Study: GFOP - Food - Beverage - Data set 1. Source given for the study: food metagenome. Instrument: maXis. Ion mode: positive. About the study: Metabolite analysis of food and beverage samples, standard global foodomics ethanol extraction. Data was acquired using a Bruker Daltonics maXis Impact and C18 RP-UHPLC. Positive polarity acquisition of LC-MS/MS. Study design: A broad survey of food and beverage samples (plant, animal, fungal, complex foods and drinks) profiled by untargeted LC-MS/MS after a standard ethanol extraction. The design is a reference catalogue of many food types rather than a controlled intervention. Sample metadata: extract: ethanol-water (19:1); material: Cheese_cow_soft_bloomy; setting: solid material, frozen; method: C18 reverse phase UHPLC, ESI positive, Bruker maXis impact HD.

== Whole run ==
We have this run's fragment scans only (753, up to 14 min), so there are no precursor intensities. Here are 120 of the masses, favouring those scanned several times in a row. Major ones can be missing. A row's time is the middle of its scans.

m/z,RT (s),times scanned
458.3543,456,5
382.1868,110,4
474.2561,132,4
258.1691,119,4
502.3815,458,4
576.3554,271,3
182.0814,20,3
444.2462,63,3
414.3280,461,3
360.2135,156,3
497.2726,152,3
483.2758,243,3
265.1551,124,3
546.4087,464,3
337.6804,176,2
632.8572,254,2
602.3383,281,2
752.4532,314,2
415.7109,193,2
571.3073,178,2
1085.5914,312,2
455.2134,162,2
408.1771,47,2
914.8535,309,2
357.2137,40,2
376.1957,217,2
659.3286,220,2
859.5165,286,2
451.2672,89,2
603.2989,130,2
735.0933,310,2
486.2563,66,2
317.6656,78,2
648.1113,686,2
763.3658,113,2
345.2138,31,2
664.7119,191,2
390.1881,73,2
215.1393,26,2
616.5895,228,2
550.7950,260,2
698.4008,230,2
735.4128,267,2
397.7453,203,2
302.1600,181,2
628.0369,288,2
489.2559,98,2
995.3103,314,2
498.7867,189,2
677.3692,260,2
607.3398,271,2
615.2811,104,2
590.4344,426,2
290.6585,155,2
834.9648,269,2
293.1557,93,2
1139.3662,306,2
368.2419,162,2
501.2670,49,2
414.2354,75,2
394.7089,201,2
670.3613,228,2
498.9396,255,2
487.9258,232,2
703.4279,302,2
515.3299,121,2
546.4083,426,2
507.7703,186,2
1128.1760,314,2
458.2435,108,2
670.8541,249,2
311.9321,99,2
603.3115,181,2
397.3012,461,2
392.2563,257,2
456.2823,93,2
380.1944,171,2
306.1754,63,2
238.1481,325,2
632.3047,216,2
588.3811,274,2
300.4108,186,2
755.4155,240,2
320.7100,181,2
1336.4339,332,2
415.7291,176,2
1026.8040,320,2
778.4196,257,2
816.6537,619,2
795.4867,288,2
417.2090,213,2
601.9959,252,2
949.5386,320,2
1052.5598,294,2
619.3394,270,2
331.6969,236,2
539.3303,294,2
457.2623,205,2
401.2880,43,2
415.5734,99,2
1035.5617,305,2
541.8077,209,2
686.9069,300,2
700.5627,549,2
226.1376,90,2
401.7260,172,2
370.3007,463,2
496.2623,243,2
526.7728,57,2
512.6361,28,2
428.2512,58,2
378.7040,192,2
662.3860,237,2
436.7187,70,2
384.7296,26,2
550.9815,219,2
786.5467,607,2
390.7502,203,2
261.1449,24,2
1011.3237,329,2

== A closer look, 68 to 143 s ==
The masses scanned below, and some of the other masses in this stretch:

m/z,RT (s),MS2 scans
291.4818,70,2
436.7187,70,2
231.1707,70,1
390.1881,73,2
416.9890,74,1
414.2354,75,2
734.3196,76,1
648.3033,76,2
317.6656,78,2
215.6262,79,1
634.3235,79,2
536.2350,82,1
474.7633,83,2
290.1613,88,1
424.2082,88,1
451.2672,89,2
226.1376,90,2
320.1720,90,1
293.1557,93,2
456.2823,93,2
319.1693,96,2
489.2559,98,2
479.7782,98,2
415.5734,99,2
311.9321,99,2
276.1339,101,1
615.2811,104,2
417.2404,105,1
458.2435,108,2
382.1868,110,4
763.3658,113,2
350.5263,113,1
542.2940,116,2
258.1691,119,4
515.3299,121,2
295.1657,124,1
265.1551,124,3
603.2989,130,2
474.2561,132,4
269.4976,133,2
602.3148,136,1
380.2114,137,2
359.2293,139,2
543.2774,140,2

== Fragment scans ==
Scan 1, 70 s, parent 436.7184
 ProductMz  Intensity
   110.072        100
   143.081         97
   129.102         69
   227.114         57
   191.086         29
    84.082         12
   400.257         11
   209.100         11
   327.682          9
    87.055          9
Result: Small ions: 143.081 C6H11N2O2+, 87.055 C3H7N2O+. No formula scored well. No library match.

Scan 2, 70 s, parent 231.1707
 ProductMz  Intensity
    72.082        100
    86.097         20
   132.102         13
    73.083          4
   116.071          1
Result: Likely formula C11H22N2O3 ([M+H]+, ion C11H23N2O3+). (p = 0.99).
Peak assignments:
72.082 C4H10N+
86.097 C5H12N+
132.102 C6H14NO2+ (loss of C5H9NO)
Structure candidates for C11H22N2O3 [M+H]+, most likely first:
Valylleucine, CC(C)CC(NC(=O)C(N)C(C)C)C(=O)O, p=0.08
ValylIsoleucine, CCC(C)C(NC(=O)C(N)C(C)C)C(=O)O, p=0.05
none of these, p=0.87

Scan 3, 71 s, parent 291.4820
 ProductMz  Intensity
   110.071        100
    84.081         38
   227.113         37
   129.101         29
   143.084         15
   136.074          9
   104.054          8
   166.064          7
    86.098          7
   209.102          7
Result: Small ions: 84.081 C5H10N+. Possible markers: 84.081 (lysine or pipecolate immonium). No formula scored well. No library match.

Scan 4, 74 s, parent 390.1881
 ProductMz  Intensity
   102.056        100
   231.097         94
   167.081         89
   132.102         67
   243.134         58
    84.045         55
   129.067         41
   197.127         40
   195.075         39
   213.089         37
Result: Tentatively Glu-Glu-Ile, CCC(C)C(NC(=O)C(CCC(=O)O)NC(=O)C(N)CCC(=O)O)C(=O)O or a related isomer (C16H27N3O8, [M+H]+). (p = 0.52).
Peak assignments:
84.045 C4H6NO+
102.056 C4H8NO2+
129.067 C5H9N2O2+
132.102 C6H14NO2+
167.081 C8H11N2O2+
213.089 C12H11N3O+•
231.097 C9H15N2O5+
243.134 C11H19N2O4+

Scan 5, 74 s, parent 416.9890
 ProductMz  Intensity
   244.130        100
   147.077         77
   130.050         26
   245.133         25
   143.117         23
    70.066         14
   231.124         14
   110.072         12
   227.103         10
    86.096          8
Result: Small ions: 147.077 C5H11N2O3+, 130.050 C5H8NO3+, 86.096 C5H12N+. No formula scored well. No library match.

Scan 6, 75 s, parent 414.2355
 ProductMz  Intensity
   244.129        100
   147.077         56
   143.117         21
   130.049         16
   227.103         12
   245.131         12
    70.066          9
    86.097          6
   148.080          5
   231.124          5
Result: Likely formula C18H31N5O6 ([M+H]+, ion C18H32N5O6+). (p = 0.97).
Peak assignments:
70.066 C4H8N+
86.097 C5H12N+
143.117 C7H15N2O+
147.077 C5H11N2O3+
227.103 C10H15N2O4+
231.124 C11H19O5+
244.129 C10H18N3O4+
Structure candidates for C18H31N5O6 [M+H]+, most likely first:
CC(C)CC(NC(=O)CN)C(=O)N1CCCC1C(=O)NC(CCC(N)=O)C(=O)O (in silico), p=0.06
CCC(C)C(NC(=O)CN)C(=O)N1CCCC1C(=O)NC(CCC(N)=O)C(=O)O (in silico), p=0.05
none of these, p=0.89

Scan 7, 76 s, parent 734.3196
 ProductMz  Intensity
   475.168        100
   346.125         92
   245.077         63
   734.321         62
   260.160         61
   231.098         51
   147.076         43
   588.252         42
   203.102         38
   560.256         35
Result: Likely formula C29H47N7O15 ([M+H]+, ion C29H48N7O15+). (p = 0.95).
Peak assignments:
147.076 C5H11N2O3+
203.102 C8H15N2O4+
245.077 C9H13N2O6+
260.160 C11H22N3O4+
588.252 C24H38N5O12+
734.321 C29H48N7O15+ (precursor)

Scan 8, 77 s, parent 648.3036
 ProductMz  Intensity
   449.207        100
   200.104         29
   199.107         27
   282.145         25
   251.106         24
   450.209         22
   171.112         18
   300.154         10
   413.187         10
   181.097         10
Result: Likely formula C26H45N7O10S ([M+H]+, ion C26H46N7O10S+). (p = 0.88).
Peak assignments:
171.112 C8H15N2O2+
181.097 C9H13N2O2+
199.107 C9H15N2O3+
200.104 C8H14N3O3+
300.154 C17H22N3S+
449.207 C18H33N4O7S+
Structure candidates for C26H45N7O10S [M+H]+, most likely first:
CSCCC(NC(=O)C(NC(=O)C(NC(=O)C1CCCN1C(=O)C(CCC(N)=O)NC(=O)C(C)N)C(C)O)C(C)O)C(=O)O (in silico), p=0.12
none of these, p=0.88

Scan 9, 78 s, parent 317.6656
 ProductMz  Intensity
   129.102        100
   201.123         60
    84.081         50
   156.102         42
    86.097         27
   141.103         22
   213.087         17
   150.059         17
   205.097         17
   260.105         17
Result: Small ions: 86.097 C5H12N+, 84.081 C5H10N+. Possible markers: 86.097 (leucine or isoleucine immonium), 84.081 (lysine or pipecolate immonium). No formula scored well. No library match.

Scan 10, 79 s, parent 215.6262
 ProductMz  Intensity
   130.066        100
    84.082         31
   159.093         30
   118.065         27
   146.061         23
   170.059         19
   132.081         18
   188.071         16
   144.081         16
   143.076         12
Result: No formula scored well. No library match.

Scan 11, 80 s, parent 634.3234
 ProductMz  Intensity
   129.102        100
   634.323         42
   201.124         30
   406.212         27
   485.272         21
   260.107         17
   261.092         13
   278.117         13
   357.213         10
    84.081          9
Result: Likely formula C26H47N7O9S ([M+H]+, ion C26H48N7O9S+). (p = 0.92).
Peak assignments:
84.081 C5H10N+
129.102 C6H13N2O+
201.124 C9H17N2O3+
634.323 C26H48N7O9S+ (precursor)

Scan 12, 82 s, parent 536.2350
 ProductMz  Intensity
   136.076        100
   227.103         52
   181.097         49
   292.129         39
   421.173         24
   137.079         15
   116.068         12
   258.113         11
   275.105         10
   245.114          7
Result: Likely formula C24H33N5O9 ([M+H]+, ion C24H34N5O9+). (p = 1.00).
Peak assignments:
136.076 C8H10NO+
181.097 C9H13N2O2+
227.103 C10H15N2O4+
245.114 C10H17N2O5+
258.113 C15H16NO3+
275.105 C17H13N3O+•
292.129 C14H18N3O4+
421.173 C19H25N4O7+
Structure candidates for C24H33N5O9 [M+H]+, most likely first:
NC(=O)CCC(NC(=O)C(N)Cc1ccc(O)cc1)C(=O)NC(CCC(=O)O)C(=O)N1CCCC1C(=O)O (in silico), p=0.23
none of these, p=0.77

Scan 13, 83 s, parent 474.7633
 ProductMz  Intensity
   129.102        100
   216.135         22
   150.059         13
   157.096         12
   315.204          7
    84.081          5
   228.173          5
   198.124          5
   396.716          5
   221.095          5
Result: Small ions: 129.102 C6H13N2O+, 84.081 C5H10N+. No formula scored well. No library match.

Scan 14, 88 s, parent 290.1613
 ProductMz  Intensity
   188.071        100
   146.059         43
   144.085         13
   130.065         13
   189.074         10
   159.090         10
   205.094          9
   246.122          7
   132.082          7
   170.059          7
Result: Small ions: 130.065 C9H8N+. No formula scored well. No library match.

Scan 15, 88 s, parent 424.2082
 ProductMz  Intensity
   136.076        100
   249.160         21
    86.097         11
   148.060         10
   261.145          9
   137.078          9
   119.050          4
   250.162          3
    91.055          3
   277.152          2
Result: Likely formula C20H29N3O7 ([M+H]+, ion C20H30N3O7+). (p = 1.00).
Peak assignments:
86.097 C5H12N+
119.050 C8H7O+
136.076 C8H10NO+
148.060 C5H10NO4+
249.160 C14H21N2O2+
261.145 C11H21N2O5+
Structure candidates for C20H29N3O7 [M+H]+, most likely first:
Tyr-Leu-Glu, CC(C)CC(NC(=O)C(N)Cc1ccc(O)cc1)C(=O)NC(CCC(=O)O)C(=O)O, p=0.49
Tyr-Ile-Glu, CCC(C)C(NC(=O)C(N)Cc1ccc(O)cc1)C(=O)NC(CCC(=O)O)C(=O)O, p=0.05
none of these, p=0.46

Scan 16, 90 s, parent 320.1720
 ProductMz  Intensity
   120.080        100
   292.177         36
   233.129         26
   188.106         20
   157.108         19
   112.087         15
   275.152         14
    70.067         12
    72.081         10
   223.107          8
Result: Losses from the precursor: CO to 292.177. Small ions: 157.108 C6H13N4O+, 120.080 C8H10N+, 72.081 C4H10N+. Possible markers: 120.080 (phenylalanine immonium). Ranked ion formulas (unconfirmed): C15H22N5O3+ 0.21. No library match.

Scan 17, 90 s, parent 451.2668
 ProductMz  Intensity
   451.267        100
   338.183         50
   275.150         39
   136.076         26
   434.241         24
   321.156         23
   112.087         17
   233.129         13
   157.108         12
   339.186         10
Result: Tentatively Arg-Tyr-Ile, CCC(C)C(NC(=O)C(Cc1ccc(O)cc1)NC(=O)C(N)CCCN=C(N)N)C(=O)O or a related isomer (C21H34N6O5, [M+H]+). (p = 0.52).
Peak assignments:
112.087 C5H10N3+
136.076 C8H10NO+
157.108 C6H13N4O+
233.129 C13H17N2O2+
275.150 C14H19N4O2+
321.156 C15H21N4O4+
338.183 C15H24N5O4+
434.241 C21H32N5O5+ (loss of NH3)
451.267 C21H35N6O5+ (precursor)

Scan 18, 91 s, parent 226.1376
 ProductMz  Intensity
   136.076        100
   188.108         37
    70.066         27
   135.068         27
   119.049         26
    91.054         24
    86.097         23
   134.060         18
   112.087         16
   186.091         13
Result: Small ions: 112.087 C5H10N3+, 91.054 C7H7+, 86.097 C5H12N+. Possible markers: 91.054 (benzyl or tropylium), 86.097 (leucine or isoleucine immonium). No formula scored well. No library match.

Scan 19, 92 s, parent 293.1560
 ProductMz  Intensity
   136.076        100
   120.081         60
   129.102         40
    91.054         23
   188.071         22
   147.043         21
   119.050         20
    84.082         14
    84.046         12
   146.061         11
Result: Small ions: 91.054 C7H7+. Possible markers: 91.054 (benzyl or tropylium). No formula scored well. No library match.

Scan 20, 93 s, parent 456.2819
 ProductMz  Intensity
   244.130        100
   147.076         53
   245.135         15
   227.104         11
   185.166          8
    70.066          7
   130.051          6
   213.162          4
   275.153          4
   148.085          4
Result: Likely formula C21H37N5O6 ([M+H]+, ion C21H38N5O6+). (p = 0.96).
Peak assignments:
70.066 C4H8N+
147.076 C5H11N2O3+
185.166 C10H21N2O+
227.104 C10H15N2O4+
244.130 C10H18N3O4+

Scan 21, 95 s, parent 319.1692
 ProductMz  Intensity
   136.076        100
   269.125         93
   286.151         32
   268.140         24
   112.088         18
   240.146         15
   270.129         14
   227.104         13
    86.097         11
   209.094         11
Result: No formula scored well. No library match.

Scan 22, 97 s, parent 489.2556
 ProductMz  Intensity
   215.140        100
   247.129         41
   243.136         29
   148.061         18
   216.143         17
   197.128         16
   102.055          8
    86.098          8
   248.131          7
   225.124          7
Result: Likely formula C21H36N4O9 ([M+H]+, ion C21H37N4O9+). (p = 0.96).
Peak assignments:
102.055 C4H8NO2+
148.061 C5H10NO4+
197.128 C10H17N2O2+
215.140 C10H19N2O3+
225.124 C11H17N2O3+
243.136 C14H17N3O+•
247.129 C10H19N2O5+

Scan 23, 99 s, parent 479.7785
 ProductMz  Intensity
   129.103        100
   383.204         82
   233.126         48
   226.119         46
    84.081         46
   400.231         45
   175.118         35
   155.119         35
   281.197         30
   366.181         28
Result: Small ions: 155.119 C8H15N2O+, 129.103 C6H13N2O+, 84.081 C5H10N+. Possible markers: 84.081 (lysine or pipecolate immonium). No formula scored well. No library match.

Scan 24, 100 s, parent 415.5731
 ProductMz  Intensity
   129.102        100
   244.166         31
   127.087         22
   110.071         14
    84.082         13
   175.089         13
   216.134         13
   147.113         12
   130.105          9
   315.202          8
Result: Small ions: 127.087 C6H11N2O+, 110.071 C5H8N3+, 84.082 C5H10N+. No formula scored well. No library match.

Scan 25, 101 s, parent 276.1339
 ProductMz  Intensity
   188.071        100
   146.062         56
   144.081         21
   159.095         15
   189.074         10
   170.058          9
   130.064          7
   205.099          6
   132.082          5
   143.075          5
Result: Tentatively Alanyl-tryptophan, CC(N)C(=O)NC(Cc1c[nH]c2ccccc12)C(=O)O or a related isomer (C14H17N3O3, [M+H]+). A better scan would help confirm this. (p = 0.50).
Peak assignments:
144.081 C10H10N+
188.071 C11H10NO2+ (loss of C3H8N2O)
Structure candidates for C14H17N3O3 [M+H]+, most likely first:
Alanyl-tryptophan, CC(N)C(=O)NC(Cc1c[nH]c2ccccc12)C(=O)O, p=0.33
none of these, p=0.67

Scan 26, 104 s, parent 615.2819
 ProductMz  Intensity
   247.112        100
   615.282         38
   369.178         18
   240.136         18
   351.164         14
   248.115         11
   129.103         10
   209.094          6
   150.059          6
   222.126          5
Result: Likely formula C26H42N6O9S ([M+H]+, ion C26H43N6O9S+). (p = 0.92).
Peak assignments:
129.103 C6H13N2O+
150.059 C5H12NO2S+
369.178 C16H25N4O6+
615.282 C26H43N6O9S+ (precursor)
Structure candidates for C26H42N6O9S [M+H]+, most likely first:
CSCCC(NC(=O)C1CCCN1C(=O)C(CCC(=O)O)NC(=O)C(CCCCN)NC(=O)C1CCC(=O)N1)C(=O)O (in silico), p=0.23
none of these, p=0.77

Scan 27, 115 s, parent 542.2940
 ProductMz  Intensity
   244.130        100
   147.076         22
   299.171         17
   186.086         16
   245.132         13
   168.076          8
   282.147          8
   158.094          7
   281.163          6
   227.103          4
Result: Likely formula C23H39N7O8 ([M+H]+, ion C23H40N7O8+). (p = 0.97).
Peak assignments:
147.076 C5H11N2O3+
168.076 C7H10N3O2+
227.103 C10H15N2O4+
282.147 C14H16N7+
Structure candidates for C23H39N7O8 [M+H]+, most likely first:
CC(C)CC(NC(=O)CNC(=O)C(N)CCC(N)=O)C(=O)N1CCCC1C(=O)NC(CCC(N)=O)C(=O)O (in silico), p=0.10
CCC(C)C(NC(=O)CNC(=O)C(N)CCC(N)=O)C(=O)N1CCCC1C(=O)NC(CCC(N)=O)C(=O)O (in silico), p=0.03
none of these, p=0.87

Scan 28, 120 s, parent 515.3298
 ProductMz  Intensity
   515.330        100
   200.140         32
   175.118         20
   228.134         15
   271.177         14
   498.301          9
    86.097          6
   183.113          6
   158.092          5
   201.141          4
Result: Likely formula C22H42N8O6 ([M+H]+, ion C22H43N8O6+). (p = 0.97). Likely class: Polypeptides.
Peak assignments:
86.097 C5H12N+
158.092 C6H12N3O2+
183.113 C9H15N2O2+
200.140 C9H18N3O2+
228.134 C10H18N3O3+
271.177 C12H23N4O3+
515.330 C22H43N8O6+ (precursor)

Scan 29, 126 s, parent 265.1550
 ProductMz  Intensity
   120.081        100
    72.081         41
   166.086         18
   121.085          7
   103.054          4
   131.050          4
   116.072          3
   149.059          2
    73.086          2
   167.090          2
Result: Likely formula C14H20N2O3 ([M+H]+, ion C14H21N2O3+). (p = 1.00). Likely class: Carboxylic acids and derivatives.
Peak assignments:
72.081 C4H10N+
120.081 C8H10N+
166.086 C9H12NO2+ (loss of C5H9NO)
Structure candidates for C14H20N2O3 [M+H]+, most likely first:
Valylphenylalanine, CC(C)C(N)C(=O)NC(Cc1ccccc1)C(=O)O, p=0.10
none of these, p=0.90

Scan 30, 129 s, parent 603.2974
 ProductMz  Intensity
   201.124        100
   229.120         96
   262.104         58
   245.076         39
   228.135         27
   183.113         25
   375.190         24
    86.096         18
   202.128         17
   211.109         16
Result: Likely formula C25H42N6O11 ([M+H]+, ion C25H43N6O11+). (p = 0.99).
Peak assignments:
86.096 C5H12N+
183.113 C9H15N2O2+
201.124 C9H17N2O3+
211.109 C10H15N2O3+
228.135 C10H18N3O3+
245.076 C9H13N2O6+
262.104 C9H16N3O6+

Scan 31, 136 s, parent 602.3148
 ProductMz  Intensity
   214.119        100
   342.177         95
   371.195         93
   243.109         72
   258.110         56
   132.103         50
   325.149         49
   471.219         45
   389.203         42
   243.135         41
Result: Likely formula C25H43N7O10 ([M+H]+, ion C25H44N7O10+). (p = 0.99).
Peak assignments:
132.103 C6H14NO2+
214.119 C9H16N3O3+
258.110 C11H12N7O+
325.149 C13H25O9+
389.203 C16H29N4O7+
471.219 C19H31N6O8+
Structure candidates for C25H43N7O10 [M+H]+, most likely first:
CC(C)CC(NC(=O)C(CCC(=O)O)NC(=O)C(CCC(N)=O)NC(=O)C(CC(N)=O)NC(=O)C(N)C(C)C)C(=O)O (in silico), p=0.13
CCC(C)C(NC(=O)C(CCC(=O)O)NC(=O)C(CCC(N)=O)NC(=O)C(CC(N)=O)NC(=O)C(N)C(C)C)C(=O)O (in silico), p=0.03
none of these, p=0.84

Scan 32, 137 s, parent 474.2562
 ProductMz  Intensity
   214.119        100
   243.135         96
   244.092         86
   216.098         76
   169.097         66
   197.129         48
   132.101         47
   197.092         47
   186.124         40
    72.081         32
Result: Likely formula C20H35N5O8 ([M+H]+, ion C20H36N5O8+). (p = 0.98).
Peak assignments:
72.081 C4H10N+
132.101 C6H14NO2+
169.097 C8H13N2O2+
186.124 C8H16N3O2+
197.092 C9H13N2O3+
197.129 C10H17N2O2+
214.119 C9H16N3O3+
216.098 C8H14N3O4+
243.135 C11H19N2O4+
244.092 C9H14N3O5+
Structure candidates for C20H35N5O8 [M+H]+, most likely first:
CC(C)CC(NC(=O)C(CCC(=O)O)NC(=O)C(CC(N)=O)NC(=O)C(N)C(C)C)C(=O)O (in silico), p=0.11
CCC(C)C(NC(=O)C(CCC(=O)O)NC(=O)C(CC(N)=O)NC(=O)C(N)C(C)C)C(=O)O (in silico), p=0.04
none of these, p=0.85

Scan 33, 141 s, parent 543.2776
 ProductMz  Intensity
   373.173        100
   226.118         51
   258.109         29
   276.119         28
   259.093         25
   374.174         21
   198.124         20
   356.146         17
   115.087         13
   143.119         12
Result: Likely formula C23H38N6O9 ([M+H]+, ion C23H39N6O9+). (p = 0.93).
Peak assignments:
115.087 C5H11N2O+
143.119 C7H15N2O+
198.124 C9H16N3O2+
226.118 C10H16N3O3+
258.109 C10H16N3O5+
276.119 C10H18N3O6+
356.146 C15H22N3O7+
373.173 C15H25N4O7+

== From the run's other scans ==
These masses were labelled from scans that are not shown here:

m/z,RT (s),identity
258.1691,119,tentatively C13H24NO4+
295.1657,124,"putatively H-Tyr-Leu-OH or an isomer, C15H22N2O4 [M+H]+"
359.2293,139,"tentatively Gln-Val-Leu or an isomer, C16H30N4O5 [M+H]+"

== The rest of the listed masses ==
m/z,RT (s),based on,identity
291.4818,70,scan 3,unlabelled
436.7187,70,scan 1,unlabelled
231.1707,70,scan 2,probably C11H22N2O3 [M+H]+
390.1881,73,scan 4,"tentatively Glu-Glu-Ile or an isomer, C16H27N3O8 [M+H]+"
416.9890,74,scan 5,unlabelled
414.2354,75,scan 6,probably C18H31N5O6 [M+H]+
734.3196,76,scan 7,probably C29H47N7O15 [M+H]+
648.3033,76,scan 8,probably C26H45N7O10S [M+H]+
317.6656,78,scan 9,unlabelled
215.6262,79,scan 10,unlabelled
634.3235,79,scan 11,probably C26H47N7O9S [M+H]+
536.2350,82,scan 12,probably C24H33N5O9 [M+H]+
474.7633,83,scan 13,unlabelled
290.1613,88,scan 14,unlabelled
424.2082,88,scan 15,probably C20H29N3O7 [M+H]+
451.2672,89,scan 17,"tentatively Arg-Tyr-Ile or an isomer, C21H34N6O5 [M+H]+"
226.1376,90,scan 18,unlabelled
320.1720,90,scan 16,unlabelled
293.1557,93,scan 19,unlabelled
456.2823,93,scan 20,probably C21H37N5O6 [M+H]+
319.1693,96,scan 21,unlabelled
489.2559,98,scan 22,probably C21H36N4O9 [M+H]+
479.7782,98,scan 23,unlabelled
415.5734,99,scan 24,unlabelled
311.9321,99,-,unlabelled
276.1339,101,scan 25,"tentatively Alanyl-tryptophan or an isomer, C14H17N3O3 [M+H]+"
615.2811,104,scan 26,probably C26H42N6O9S [M+H]+
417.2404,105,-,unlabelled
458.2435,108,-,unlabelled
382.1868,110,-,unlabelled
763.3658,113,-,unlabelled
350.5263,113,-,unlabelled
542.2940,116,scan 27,probably C23H39N7O8 [M+H]+
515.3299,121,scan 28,probably C22H42N8O6 [M+H]+
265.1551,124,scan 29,probably C14H20N2O3 [M+H]+
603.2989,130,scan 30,probably C25H42N6O11 [M+H]+
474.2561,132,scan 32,probably C20H35N5O8 [M+H]+
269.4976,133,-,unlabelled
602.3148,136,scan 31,probably C25H43N7O10 [M+H]+
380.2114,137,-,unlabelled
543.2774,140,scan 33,probably C23H38N6O9 [M+H]+